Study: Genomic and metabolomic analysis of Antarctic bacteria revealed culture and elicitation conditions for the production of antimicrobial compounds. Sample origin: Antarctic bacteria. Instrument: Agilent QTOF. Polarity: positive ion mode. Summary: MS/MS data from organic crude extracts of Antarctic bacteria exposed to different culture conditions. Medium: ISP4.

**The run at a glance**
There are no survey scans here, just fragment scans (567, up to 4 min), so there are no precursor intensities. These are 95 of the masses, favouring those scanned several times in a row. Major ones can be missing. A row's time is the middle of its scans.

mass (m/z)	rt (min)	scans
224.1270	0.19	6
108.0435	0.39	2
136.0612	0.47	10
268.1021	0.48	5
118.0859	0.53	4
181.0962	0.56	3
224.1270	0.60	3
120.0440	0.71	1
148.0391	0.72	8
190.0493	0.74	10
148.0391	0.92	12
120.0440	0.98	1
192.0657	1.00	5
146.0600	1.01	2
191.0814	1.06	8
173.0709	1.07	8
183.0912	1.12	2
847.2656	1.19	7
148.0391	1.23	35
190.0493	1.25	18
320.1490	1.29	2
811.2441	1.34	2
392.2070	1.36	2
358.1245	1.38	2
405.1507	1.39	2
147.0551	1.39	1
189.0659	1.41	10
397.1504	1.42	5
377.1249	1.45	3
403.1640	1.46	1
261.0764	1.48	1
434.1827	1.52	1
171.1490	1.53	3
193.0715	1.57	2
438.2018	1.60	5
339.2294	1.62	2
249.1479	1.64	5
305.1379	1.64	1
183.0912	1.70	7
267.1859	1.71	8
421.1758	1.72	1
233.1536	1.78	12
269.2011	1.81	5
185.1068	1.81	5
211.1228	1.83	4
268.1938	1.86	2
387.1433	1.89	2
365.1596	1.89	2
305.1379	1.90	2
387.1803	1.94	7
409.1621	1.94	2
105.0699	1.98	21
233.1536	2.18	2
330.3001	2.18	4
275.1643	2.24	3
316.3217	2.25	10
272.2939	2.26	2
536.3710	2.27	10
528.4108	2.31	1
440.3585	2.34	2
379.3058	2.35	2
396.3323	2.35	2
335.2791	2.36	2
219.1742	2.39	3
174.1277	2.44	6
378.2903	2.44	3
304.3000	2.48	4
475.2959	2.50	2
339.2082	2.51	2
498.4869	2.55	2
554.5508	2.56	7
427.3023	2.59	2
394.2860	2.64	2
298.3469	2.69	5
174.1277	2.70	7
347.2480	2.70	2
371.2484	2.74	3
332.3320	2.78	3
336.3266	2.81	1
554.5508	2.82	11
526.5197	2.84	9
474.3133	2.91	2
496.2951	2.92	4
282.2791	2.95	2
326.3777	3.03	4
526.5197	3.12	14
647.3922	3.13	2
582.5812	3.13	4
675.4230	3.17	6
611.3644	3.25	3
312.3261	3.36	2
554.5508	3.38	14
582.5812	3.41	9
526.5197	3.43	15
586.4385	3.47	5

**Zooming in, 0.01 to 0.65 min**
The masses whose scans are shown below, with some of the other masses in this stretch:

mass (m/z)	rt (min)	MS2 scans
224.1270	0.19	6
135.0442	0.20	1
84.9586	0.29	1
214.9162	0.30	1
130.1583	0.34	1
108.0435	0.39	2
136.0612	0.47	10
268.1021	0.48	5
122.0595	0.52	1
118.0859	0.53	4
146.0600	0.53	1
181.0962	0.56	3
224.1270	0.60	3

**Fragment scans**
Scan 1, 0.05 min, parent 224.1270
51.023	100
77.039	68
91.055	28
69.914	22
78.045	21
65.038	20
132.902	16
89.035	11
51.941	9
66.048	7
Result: Ion formula C12H18NO3+; adduct and structure open. This scan alone may not settle the call. (p = 0.97).
Fragment ions: 51.023 = C4H3+ (C8H15NO3 lost) | 65.038 = C5H5+ (C7H13NO3 lost) | 77.039 = C6H5+ (C6H13NO3 lost) | 91.055 = C7H7+ (C5H11NO3 lost)

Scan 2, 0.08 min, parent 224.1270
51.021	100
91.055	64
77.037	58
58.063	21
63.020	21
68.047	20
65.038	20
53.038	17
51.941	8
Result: Ion formula C12H18NO3+; adduct and structure open. This scan alone may not settle the call. (p = 0.98).
Fragment ions: 51.021 = C4H3+ (C8H15NO3 lost) | 53.038 = C4H5+ (C8H13NO3 lost) | 65.038 = C5H5+ (C7H13NO3 lost) | 77.037 = C6H5+ (C6H13NO3 lost) | 91.055 = C7H7+ (C5H11NO3 lost)

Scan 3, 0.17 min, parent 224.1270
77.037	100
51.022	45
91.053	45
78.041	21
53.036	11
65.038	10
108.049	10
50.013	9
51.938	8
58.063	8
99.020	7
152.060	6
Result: Ion formula C12H18NO3+; adduct and structure open. This scan alone may not settle the call. (p = 0.98).
Fragment ions: 51.022 = C4H3+ (C8H15NO3 lost) | 65.038 = C5H5+ (C7H13NO3 lost) | 77.037 = C6H5+ (C6H13NO3 lost) | 91.053 = C7H7+ (C5H11NO3 lost)

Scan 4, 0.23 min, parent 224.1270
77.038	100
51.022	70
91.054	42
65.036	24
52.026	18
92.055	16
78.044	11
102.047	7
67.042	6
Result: Ion formula C12H18NO3+; adduct and structure open. This scan alone may not settle the call. (p = 0.97).
Fragment ions: 51.022 = C4H3+ (C8H15NO3 lost) | 77.038 = C6H5+ (C6H13NO3 lost) | 91.054 = C7H7+ (C5H11NO3 lost)

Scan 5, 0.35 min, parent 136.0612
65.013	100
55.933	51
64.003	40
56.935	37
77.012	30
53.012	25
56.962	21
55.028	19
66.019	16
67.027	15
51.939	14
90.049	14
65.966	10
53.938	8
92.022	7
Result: Ion formula C5H6N5+; adduct and structure open. This scan alone may not settle the call. Some main peaks are unassigned, so the spectrum may be mixed.

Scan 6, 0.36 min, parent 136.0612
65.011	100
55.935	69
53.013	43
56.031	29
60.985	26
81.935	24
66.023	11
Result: Ion formula C5H6N5+; adduct and structure open. This scan alone may not settle the call. Some main peaks are unassigned, so the spectrum may be mixed.

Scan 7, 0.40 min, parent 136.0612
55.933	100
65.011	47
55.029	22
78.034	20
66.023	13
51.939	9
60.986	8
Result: Tentative composition C5H6N5+. Some main peaks are unassigned, so the spectrum may be mixed.

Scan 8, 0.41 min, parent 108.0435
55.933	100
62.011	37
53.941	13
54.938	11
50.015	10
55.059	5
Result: Ion formula C6H6NO+; adduct and structure open. This scan alone may not settle the call. Some main peaks are unassigned, so the spectrum may be mixed.

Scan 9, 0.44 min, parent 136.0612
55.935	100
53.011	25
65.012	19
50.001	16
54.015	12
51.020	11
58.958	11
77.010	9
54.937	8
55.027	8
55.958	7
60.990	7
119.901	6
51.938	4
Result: Ion formula C5H6N5+; adduct and structure open. This scan alone may not settle the call. Some main peaks are unassigned, so the spectrum may be mixed.

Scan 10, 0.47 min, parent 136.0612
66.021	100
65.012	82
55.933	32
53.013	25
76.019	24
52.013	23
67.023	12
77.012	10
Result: Ion formula C5H6N5+; adduct and structure open. This scan alone may not settle the call. (p = 0.98).
Fragment ions: 53.013 = C2HN2+ (C3H5N3 lost) | 65.012 = C3HN2+ (C2H5N3 lost) | 77.012 = C4HN2+ (CH5N3 lost)

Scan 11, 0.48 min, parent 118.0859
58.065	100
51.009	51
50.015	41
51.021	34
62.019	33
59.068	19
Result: Ion formula C5H12NO2+; adduct and structure open. This scan alone may not settle the call. (p = 0.97).
Fragment ions: 58.065 = C3H8N+ (C2H4O2 lost)

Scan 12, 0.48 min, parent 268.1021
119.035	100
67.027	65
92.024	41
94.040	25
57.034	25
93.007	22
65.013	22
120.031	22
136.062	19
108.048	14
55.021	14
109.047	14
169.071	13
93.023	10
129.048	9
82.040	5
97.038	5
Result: Likely Adenosine, Nc1ncnc2c1ncn2C1OC(CO)C(O)C1O (C10H13N5O4, [M+H]+). (p = 0.76). Class: Purine nucleosides.
Fragment ions: 57.034 = C3H5O+ | 65.013 = C3HN2+ | 82.040 = C3H4N3+ (C7H10N2O4 lost) | 92.024 = C4H2N3+ (C6H12N2O4 lost) | 93.007 = C4HN2O+ (C6H13N3O3 lost) | 94.040 = C4H4N3+ (C6H10N2O4 lost) | 136.062 = C5H6N5+ protonated adenine | 169.071 = C6H9N4O2+ (C4H5NO2 lost)
Candidates for C10H13N5O4 [M+H]+, with the chance of each: Adenosine, Nc1ncnc2c1ncn2C1OC(CO)C(O)C1O, p=0.76 | none of these, p=0.24

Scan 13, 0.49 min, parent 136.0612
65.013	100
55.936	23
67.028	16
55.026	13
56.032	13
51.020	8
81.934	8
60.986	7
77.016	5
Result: Ion formula C5H6N5+; adduct and structure open. (p = 0.98). Class: Imidazopyrimidines. This scan alone may not settle the call.
Fragment ions: 65.013 = C3HN2+ (C2H5N3 lost) | 67.028 = C3H3N2+ (C2H3N3 lost)

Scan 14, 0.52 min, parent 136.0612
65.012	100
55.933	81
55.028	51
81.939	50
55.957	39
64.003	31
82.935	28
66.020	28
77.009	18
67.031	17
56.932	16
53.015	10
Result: Ion formula C5H6N5+; adduct and structure open. This scan alone may not settle the call. Some main peaks are unassigned, so the spectrum may be mixed.

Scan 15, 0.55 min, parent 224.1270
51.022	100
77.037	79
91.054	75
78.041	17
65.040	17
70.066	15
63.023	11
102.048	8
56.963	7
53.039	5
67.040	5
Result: Ion formula C12H18NO3+; adduct and structure open. This scan alone may not settle the call. (p = 0.98).
Fragment ions: 51.022 = C4H3+ (C8H15NO3 lost) | 53.039 = C4H5+ (C8H13NO3 lost) | 63.023 = C5H3+ (C7H15NO3 lost) | 65.040 = C5H5+ (C7H13NO3 lost) | 70.066 = C4H8N+ (C8H10O3 lost) | 77.037 = C6H5+ (C6H13NO3 lost) | 91.054 = C7H7+ (C5H11NO3 lost)

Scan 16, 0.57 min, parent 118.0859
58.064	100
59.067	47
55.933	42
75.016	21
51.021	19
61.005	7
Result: Tentative composition C5H12NO2+. Some main peaks are unassigned, so the spectrum may be mixed.

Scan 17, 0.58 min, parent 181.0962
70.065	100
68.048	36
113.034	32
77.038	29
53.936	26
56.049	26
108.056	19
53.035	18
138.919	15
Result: Ion formula C9H13N2O2+; adduct and structure open. This scan alone may not settle the call. (p = 0.98).
Fragment ions: 56.049 = C3H6N+ (C6H7NO2 lost) | 68.048 = C4H6N+ (C5H7NO2 lost) | 70.065 = C4H8N+ (C5H5NO2 lost) | 77.038 = C6H5+ (C3H8N2O2 lost) | 113.034 = C4H5N2O2+ (C5H8 lost)

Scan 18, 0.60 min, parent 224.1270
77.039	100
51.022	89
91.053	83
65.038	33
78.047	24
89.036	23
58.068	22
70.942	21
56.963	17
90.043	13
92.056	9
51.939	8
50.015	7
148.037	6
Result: Ion formula C12H18NO3+; adduct and structure open. This scan alone may not settle the call. (p = 0.98).
Fragment ions: 51.022 = C4H3+ (C8H15NO3 lost) | 65.038 = C5H5+ (C7H13NO3 lost) | 77.039 = C6H5+ (C6H13NO3 lost) | 91.053 = C7H7+ (C5H11NO3 lost)

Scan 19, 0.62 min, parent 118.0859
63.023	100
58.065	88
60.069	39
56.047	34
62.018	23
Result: Tentative composition C5H12NO2+.

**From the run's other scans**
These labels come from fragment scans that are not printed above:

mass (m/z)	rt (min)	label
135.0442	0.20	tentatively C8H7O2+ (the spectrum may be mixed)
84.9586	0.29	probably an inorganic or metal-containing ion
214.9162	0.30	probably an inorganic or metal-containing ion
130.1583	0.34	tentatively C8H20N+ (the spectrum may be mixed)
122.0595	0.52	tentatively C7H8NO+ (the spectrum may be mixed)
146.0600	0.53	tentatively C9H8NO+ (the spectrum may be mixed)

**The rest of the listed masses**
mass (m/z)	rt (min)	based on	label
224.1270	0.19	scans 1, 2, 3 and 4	probably C12H18NO3+
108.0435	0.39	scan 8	probably C6H6NO+ (the spectrum may be mixed)
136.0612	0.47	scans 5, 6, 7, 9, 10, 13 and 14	probably C5H6N5+ (the spectrum may be mixed)
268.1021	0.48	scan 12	likely Adenosine, C10H13N5O4 [M+H]+
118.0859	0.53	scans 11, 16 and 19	probably C5H12NO2+
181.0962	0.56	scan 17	probably C9H13N2O2+
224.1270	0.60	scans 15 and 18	probably C12H18NO3+